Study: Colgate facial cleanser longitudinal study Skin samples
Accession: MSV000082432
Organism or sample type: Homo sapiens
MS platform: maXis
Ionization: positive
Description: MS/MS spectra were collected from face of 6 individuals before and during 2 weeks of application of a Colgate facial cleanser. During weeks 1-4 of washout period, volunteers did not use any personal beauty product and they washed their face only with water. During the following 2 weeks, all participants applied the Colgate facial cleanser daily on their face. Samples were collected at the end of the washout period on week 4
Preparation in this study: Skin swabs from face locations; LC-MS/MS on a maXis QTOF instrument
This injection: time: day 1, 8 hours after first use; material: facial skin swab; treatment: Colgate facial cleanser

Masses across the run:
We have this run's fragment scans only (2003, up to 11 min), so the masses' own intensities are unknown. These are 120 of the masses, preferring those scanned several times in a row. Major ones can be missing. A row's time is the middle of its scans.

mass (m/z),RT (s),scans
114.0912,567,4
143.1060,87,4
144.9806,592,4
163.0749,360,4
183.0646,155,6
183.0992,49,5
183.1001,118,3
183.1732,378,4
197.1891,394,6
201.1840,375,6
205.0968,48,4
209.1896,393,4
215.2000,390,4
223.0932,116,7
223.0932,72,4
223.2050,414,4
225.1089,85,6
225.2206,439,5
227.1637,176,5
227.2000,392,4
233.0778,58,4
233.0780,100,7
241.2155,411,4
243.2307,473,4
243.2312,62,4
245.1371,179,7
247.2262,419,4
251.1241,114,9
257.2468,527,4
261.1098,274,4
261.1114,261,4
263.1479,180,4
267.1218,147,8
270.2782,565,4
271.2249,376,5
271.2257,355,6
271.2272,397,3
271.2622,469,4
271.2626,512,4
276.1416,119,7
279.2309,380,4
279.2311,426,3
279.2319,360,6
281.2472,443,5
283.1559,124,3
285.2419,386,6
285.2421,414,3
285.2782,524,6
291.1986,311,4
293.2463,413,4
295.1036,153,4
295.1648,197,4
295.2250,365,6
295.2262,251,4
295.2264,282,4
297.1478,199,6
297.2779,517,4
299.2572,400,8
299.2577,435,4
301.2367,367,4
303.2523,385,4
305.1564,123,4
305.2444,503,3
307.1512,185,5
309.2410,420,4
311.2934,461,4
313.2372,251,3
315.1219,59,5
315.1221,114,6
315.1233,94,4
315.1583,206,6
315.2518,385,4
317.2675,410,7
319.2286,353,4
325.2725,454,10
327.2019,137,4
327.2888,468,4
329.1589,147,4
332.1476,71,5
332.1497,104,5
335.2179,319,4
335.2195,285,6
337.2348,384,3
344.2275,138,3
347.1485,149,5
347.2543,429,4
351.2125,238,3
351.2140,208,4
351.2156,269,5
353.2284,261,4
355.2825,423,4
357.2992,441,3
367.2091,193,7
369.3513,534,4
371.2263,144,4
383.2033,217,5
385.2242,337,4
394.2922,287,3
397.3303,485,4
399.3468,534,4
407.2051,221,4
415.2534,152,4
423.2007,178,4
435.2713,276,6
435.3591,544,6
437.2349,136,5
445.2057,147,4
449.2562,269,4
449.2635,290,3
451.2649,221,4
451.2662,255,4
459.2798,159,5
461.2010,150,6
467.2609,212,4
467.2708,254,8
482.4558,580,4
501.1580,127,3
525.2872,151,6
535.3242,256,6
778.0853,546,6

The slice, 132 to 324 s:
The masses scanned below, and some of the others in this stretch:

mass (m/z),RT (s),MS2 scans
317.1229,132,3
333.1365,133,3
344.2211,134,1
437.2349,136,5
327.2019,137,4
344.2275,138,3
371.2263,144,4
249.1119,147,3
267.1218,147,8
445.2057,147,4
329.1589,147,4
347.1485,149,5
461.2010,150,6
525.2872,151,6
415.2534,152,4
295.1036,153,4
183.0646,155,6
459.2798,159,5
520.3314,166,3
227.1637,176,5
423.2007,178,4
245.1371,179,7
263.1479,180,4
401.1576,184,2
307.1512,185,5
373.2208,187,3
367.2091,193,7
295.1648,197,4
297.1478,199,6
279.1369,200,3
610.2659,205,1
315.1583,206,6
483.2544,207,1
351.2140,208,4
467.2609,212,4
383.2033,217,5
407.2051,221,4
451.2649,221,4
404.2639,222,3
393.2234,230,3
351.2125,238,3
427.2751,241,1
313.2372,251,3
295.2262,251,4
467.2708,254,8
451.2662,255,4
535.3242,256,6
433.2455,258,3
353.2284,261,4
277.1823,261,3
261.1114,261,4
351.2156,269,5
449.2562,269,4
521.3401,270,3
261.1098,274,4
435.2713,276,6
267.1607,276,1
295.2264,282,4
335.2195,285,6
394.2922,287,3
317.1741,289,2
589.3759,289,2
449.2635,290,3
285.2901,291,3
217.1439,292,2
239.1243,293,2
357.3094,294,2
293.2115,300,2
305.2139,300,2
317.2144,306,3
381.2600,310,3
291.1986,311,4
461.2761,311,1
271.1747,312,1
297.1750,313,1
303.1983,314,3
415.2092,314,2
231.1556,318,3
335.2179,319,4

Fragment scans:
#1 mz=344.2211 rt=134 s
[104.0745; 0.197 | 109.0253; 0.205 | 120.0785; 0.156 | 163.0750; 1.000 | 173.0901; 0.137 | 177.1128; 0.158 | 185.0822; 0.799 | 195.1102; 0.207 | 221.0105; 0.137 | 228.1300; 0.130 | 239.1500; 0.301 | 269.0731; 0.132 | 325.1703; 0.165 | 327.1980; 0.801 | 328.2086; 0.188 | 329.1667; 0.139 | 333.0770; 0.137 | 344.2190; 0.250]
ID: Tentative composition C21H30NO3+.

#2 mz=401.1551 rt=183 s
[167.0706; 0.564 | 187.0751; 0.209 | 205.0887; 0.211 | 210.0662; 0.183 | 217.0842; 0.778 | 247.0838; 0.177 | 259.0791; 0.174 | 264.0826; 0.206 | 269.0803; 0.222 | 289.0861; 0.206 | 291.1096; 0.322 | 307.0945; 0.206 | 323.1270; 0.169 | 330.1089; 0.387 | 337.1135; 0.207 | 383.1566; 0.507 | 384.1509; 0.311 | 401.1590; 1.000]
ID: Ion formula C22H25O7+; adduct and structure open. A better scan would help confirm this.

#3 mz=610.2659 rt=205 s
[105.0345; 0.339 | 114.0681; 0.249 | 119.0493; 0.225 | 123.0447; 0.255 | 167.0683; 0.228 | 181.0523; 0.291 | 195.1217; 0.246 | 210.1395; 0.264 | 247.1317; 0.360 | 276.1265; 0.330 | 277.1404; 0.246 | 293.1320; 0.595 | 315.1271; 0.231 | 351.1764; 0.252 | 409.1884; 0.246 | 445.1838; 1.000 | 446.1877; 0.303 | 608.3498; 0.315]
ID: By mass alone: 123.0447 C7H7O2+.

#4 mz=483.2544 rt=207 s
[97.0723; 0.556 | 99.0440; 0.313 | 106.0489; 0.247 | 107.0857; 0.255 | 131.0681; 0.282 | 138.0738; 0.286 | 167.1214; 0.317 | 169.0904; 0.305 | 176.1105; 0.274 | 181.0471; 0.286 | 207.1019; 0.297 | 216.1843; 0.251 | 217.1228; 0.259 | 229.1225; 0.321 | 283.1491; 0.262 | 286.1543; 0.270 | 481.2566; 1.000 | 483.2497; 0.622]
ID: By mass alone: 107.0857 C8H11+, 106.0489 C3H8NO3+.

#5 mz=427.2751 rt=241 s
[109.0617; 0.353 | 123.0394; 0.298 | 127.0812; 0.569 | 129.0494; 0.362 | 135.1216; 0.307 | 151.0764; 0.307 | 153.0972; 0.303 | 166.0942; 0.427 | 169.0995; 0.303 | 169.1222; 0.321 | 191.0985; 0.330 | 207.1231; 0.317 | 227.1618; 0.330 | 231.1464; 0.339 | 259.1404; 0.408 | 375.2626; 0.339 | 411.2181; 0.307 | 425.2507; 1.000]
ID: By mass alone: 151.0764 C9H11O2+.

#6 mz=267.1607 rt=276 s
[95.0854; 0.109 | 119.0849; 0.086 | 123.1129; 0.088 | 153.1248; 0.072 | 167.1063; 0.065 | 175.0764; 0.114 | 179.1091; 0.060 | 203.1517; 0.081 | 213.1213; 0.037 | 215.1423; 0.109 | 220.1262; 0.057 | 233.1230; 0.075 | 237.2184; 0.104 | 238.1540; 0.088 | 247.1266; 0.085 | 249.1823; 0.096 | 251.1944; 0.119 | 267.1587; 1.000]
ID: Tentative composition C15H23O4+. A better scan would help confirm this.

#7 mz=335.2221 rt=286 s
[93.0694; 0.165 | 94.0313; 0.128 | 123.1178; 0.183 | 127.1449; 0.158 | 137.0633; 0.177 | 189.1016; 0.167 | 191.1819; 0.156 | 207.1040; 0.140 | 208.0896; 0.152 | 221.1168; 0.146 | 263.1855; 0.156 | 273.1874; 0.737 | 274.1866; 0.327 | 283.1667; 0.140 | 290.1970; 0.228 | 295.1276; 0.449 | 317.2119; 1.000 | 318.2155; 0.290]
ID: Neutral losses: H2O to 317.2119. By mass alone: 123.1178 C9H15+, 93.0694 C7H9+.

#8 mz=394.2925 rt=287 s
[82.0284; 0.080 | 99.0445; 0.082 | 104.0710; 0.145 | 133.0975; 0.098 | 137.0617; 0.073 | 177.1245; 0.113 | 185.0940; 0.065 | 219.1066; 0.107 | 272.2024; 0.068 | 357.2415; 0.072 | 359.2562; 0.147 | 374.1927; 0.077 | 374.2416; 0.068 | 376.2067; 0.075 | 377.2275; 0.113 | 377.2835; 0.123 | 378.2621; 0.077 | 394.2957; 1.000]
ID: Tentative composition C23H40NO4+. A better scan would help confirm this.

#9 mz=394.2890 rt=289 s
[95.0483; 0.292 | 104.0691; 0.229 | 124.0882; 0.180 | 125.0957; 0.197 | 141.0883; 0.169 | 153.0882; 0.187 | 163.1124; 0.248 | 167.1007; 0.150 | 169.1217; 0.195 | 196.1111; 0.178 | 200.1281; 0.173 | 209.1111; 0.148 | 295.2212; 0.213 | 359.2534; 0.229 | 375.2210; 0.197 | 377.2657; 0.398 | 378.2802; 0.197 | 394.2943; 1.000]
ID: Neutral losses: H2O + NH3 to 359.2534. By mass alone: 163.1124 C11H15O+, 104.0691 C4H10NO2+.

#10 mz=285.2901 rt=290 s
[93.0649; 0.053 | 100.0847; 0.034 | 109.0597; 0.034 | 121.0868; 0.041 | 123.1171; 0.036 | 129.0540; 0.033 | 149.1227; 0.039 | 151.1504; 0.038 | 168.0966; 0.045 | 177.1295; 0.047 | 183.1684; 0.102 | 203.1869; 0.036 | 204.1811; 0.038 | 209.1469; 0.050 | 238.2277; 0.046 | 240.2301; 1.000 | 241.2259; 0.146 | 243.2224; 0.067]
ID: Ranked ion formulas (unconfirmed): C17H37N2O+ 0.14.

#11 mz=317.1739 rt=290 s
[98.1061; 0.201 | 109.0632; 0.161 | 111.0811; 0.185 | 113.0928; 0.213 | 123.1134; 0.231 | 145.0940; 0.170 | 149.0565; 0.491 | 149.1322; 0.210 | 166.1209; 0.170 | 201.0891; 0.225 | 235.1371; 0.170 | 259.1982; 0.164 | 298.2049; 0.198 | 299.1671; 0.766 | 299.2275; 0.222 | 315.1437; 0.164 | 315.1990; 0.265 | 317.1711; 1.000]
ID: By mass alone: 149.1322 C11H17+, 111.0811 C7H11O+.

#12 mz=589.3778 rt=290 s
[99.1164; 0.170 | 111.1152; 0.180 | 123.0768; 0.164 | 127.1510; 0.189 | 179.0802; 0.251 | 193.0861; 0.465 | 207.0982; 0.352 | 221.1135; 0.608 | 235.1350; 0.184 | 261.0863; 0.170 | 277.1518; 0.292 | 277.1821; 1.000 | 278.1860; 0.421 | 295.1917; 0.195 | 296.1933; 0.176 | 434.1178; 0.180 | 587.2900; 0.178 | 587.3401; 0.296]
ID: Ion formula C28H61O8S2+; adduct and structure open. A better scan would help confirm this. Some main peaks are unassigned, so the spectrum may be mixed.

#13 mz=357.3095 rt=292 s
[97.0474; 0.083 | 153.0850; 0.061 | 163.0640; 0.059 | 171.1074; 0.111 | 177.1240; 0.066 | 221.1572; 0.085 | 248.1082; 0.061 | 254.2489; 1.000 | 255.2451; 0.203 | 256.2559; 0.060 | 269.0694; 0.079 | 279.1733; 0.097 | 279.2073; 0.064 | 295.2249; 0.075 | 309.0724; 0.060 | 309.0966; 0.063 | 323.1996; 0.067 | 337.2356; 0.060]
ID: Ion C20H41N2O3+, likely [M+H]+ of C20H40N2O3; structure open. A better scan would help confirm this.
Possible structures for C20H40N2O3 [M+H]+ (probability): 0.16 carboxymethyl-dimethyl-[3-(tridecanoylamino)propyl]azanium, CCCCCCCCCCCCC(=O)NCCC[N+](C)(C)CC(=O)[O-] | 0.05 CCCCCCCCCCCCCC(=O)NCC[N+](C)(C)CC(=O)[O-] (in silico) | 0.79 other
Peak assignments: m/z 177.1240 C7H17N2O3+ | m/z 254.2489 C16H32NO+

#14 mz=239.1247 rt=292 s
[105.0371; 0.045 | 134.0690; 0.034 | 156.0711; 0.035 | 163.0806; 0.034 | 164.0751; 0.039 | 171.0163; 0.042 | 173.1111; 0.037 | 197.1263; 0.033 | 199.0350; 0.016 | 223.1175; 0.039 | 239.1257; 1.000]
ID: Tentative composition C11H20NaO4+. A better scan would help confirm this.

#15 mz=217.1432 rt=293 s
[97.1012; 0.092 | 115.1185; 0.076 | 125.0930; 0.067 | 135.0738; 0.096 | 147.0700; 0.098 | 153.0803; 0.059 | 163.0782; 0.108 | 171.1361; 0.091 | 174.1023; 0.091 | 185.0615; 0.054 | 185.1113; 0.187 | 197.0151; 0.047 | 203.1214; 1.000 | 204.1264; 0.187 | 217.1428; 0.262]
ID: Tentative composition C11H21O4+. Some main peaks are unassigned, so the spectrum may be mixed.

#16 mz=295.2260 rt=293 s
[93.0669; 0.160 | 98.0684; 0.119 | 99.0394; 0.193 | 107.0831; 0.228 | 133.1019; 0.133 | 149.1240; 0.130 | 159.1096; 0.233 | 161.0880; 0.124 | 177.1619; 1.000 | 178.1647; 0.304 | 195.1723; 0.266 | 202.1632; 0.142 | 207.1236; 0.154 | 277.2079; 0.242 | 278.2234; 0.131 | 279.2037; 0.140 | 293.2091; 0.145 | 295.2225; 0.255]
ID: Tentative composition C18H31O3+. Some main peaks are unassigned, so the spectrum may be mixed.

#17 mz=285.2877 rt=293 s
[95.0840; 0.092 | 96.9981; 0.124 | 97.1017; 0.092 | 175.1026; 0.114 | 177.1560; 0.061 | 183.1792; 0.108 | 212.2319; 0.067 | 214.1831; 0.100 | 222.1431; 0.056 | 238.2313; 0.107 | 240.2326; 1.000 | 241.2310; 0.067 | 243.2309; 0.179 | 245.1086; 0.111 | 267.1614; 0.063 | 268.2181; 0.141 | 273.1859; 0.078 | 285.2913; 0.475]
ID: Ion C17H37N2O+, likely [M+H]+ of C17H36N2O; structure open. A better scan would help confirm this.
Possible structures for C17H36N2O [M+H]+ (probability): 0.07 N-[3-(Dimethylamino)propyl]dodecanamide, CCCCCCCCCCCC(=O)NCCCN(C)C | 0.04 N-[2-(dimethylamino)ethyl]tridecanamide, CCCCCCCCCCCCC(=O)NCCN(C)C | 0.89 other
Peak assignments: m/z 95.0840 C7H11+ | m/z 97.1017 C7H13+ | m/z 240.2326 C15H30NO+ loss of C2H7N | m/z 285.2913 C17H37N2O+ (precursor)

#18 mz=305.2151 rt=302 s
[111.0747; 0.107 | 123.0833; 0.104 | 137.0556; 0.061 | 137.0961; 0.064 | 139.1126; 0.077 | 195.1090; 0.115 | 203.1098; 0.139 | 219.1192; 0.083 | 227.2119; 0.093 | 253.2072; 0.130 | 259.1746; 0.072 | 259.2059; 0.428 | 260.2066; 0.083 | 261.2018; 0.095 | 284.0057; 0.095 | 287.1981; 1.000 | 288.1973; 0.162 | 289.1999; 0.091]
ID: Tentative composition C16H33O3S+. A better scan would help confirm this. Some main peaks are unassigned, so the spectrum may be mixed.

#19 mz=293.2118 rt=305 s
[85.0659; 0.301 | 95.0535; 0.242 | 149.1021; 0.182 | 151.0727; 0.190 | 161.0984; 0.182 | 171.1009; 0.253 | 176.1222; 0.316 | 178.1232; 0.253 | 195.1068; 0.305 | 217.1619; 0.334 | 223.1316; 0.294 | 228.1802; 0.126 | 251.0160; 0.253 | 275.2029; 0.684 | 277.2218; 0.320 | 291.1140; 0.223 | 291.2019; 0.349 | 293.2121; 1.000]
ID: Tentative composition C18H29O3+. A better scan would help confirm this.

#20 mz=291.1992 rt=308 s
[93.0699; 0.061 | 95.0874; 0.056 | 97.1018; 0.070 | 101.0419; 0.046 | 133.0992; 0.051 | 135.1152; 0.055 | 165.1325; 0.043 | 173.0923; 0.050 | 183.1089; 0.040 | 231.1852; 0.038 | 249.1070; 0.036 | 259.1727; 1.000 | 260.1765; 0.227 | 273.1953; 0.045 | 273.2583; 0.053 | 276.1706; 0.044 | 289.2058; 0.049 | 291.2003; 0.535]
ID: Tentative composition C15H31O3S+.
Possible structures for C15H30O3S [M+H]+ (probability): 0.35 12-(2-methoxyethylsulfanyl)dodecanoic acid, COCCSCCCCCCCCCCCC(=O)O | 0.65 other
Peak assignments: m/z 93.0699 C7H9+ | m/z 97.1018 C7H13+ | m/z 101.0419 C5H9S+ | m/z 259.1727 C14H27O2S+ loss of CH4O | m/z 291.2003 C15H31O3S+ (precursor)

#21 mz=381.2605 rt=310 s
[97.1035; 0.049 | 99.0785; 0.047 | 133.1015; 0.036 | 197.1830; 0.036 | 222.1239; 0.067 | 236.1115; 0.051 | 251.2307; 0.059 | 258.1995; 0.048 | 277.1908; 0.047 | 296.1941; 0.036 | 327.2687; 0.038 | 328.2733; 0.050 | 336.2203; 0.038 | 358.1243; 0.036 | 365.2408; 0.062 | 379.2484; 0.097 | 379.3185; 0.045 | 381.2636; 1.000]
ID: Tentative composition C22H37O5+. A better scan would help confirm this.

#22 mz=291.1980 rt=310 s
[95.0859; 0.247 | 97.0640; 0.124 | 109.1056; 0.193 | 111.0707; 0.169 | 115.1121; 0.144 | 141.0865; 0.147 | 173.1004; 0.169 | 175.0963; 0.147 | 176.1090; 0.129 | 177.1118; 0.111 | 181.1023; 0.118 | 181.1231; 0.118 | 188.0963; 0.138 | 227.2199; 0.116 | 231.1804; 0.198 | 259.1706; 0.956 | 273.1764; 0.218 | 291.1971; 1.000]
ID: Neutral losses: CH4O to 259.1706. By mass alone: 95.0859 C7H11+. Ranked ion formulas (unconfirmed): C15H31O3S+ 0.10.

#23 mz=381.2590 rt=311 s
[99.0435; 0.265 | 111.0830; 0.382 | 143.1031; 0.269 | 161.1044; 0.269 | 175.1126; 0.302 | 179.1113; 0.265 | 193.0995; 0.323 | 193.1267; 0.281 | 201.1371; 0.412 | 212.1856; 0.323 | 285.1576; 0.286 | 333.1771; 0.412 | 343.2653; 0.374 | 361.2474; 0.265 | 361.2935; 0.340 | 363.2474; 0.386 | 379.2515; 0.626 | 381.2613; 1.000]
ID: Tentative composition C20H38NaO5+. Another ion of the same compound would help confirm this. Some main peaks are unassigned, so the spectrum may be mixed.

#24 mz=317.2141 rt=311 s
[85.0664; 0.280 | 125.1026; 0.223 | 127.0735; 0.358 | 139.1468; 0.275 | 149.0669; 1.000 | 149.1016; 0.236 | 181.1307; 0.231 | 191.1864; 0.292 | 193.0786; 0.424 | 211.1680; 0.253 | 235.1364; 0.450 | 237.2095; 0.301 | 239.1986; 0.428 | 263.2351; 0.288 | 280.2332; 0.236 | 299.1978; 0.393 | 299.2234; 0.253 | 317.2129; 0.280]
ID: Tentative composition C17H33O3S+. A better scan would help confirm this. Some main peaks are unassigned, so the spectrum may be mixed.

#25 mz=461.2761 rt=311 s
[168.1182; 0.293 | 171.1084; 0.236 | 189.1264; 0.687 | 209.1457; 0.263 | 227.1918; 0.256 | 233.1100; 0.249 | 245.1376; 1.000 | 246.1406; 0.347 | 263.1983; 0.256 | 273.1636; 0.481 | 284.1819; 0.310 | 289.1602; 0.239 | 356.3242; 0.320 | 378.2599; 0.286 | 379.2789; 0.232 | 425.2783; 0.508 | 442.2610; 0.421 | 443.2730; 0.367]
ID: Ion formula C23H41O9+; adduct and structure open. A better scan would help confirm this.

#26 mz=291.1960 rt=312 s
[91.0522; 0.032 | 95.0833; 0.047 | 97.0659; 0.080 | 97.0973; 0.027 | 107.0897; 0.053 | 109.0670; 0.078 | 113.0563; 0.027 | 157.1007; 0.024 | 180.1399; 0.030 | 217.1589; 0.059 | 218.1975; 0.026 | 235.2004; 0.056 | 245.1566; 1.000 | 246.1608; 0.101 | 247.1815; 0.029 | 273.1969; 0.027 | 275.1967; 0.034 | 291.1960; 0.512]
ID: Tentative composition C18H27O3+. A better scan would help confirm this. Some main peaks are unassigned, so the spectrum may be mixed.

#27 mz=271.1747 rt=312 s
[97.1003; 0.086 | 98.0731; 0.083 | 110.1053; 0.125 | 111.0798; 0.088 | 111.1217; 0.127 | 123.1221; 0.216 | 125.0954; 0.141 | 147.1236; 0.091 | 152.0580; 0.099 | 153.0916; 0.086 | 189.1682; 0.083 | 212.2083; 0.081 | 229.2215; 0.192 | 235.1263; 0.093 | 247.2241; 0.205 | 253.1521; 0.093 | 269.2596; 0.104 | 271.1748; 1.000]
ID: By mass alone: 147.1236 C5H15N4O+.

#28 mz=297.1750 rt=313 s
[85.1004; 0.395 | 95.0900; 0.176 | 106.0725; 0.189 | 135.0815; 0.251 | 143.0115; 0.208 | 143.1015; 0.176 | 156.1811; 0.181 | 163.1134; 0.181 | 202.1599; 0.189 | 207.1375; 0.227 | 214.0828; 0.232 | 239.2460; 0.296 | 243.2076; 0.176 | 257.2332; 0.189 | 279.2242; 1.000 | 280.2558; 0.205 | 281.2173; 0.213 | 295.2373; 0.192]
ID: By mass alone: 135.0815 C9H11O+, 85.1004 C6H13+.

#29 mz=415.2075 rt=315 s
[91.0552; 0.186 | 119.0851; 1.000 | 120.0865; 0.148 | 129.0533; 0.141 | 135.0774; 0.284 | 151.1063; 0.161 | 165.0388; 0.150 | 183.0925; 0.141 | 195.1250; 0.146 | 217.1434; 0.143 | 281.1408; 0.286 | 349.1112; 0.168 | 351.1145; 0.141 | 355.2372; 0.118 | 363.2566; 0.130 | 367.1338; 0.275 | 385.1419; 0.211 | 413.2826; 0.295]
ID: Tentative composition C24H31O6+. A better scan would help confirm this. Some main peaks are unassigned, so the spectrum may be mixed.

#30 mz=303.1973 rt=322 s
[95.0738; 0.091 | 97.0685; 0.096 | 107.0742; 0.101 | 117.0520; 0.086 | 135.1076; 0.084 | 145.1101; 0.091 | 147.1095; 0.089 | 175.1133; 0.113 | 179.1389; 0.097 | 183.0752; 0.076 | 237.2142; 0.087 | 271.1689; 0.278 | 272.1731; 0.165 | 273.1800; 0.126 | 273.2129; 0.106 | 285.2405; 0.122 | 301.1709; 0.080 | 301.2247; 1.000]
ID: Tentative composition C19H27O3+. A better scan would help confirm this. Some main peaks are unassigned, so the spectrum may be mixed.

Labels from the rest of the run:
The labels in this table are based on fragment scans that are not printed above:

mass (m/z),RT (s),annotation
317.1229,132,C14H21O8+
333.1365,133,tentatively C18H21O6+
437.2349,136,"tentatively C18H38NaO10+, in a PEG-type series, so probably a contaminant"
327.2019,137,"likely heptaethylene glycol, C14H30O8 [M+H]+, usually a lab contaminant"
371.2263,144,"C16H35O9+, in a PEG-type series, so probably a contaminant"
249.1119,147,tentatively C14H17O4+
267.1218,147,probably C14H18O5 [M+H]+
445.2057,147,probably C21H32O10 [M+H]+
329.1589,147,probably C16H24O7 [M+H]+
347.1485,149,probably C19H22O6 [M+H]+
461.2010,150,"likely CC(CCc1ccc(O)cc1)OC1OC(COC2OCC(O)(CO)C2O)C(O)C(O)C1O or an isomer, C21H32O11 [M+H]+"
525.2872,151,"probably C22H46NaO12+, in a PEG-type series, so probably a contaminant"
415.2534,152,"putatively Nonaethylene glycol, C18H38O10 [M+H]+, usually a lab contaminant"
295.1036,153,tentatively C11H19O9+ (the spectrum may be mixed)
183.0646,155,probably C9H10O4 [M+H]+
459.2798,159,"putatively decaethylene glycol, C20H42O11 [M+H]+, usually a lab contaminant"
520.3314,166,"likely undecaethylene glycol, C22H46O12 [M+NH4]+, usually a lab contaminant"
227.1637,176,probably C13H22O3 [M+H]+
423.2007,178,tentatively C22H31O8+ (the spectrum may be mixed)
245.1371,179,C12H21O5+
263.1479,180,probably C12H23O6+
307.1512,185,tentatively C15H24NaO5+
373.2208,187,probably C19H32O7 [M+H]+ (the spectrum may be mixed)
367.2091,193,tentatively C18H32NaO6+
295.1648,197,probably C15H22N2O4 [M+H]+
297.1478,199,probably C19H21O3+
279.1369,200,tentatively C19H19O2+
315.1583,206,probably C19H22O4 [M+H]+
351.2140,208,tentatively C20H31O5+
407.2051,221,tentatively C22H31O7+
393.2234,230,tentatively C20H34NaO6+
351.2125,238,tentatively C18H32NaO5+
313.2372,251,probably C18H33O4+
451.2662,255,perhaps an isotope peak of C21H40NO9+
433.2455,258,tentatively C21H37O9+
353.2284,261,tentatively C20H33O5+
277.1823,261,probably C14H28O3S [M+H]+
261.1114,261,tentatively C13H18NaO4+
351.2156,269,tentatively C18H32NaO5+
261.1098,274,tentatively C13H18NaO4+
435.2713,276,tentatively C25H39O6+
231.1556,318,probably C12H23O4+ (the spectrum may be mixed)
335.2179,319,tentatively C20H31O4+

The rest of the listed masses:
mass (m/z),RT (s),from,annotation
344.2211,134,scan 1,tentatively C21H30NO3+
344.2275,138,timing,"probably [M+NH4]+ of the molecule that gives 327.2019 (likely heptaethylene glycol), usually a lab contaminant"
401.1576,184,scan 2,probably C22H25O7+
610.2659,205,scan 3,unlabelled
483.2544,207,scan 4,unlabelled
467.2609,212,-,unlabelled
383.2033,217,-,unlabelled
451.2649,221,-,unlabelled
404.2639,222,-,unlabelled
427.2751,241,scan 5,unlabelled
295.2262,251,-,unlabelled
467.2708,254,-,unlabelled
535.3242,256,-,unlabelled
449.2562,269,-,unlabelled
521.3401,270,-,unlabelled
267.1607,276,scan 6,tentatively C15H23O4+
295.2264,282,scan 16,tentatively C18H31O3+ (the spectrum may be mixed)
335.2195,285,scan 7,unlabelled
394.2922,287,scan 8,tentatively C23H40NO4+
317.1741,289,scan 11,unlabelled
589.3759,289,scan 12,probably C28H61O8S2+ (the spectrum may be mixed)
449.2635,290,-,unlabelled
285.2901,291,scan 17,probably C17H36N2O [M+H]+
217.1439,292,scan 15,tentatively C11H21O4+ (the spectrum may be mixed)
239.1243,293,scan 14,tentatively C11H20NaO4+
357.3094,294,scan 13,probably C20H40N2O3 [M+H]+
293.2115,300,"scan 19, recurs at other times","tentatively C18H29O3+ (perhaps background, or a peak's tail)"
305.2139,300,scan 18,tentatively C16H33O3S+ (the spectrum may be mixed)
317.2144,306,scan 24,tentatively C17H33O3S+ (the spectrum may be mixed)
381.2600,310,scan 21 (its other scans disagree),tentatively C22H37O5+
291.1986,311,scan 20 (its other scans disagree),tentatively C15H31O3S+
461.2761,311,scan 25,probably C23H41O9+
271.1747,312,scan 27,unlabelled
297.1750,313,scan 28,unlabelled
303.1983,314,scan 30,tentatively C19H27O3+ (the spectrum may be mixed)
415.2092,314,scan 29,tentatively C24H31O6+ (the spectrum may be mixed)

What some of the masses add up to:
- At 137 s, 2 masses probably come from one molecule, likely heptaethylene glycol (C14H30O8), usually a lab contaminant: 327.2019 [M+H]+ and 344.2275 [M+NH4]+.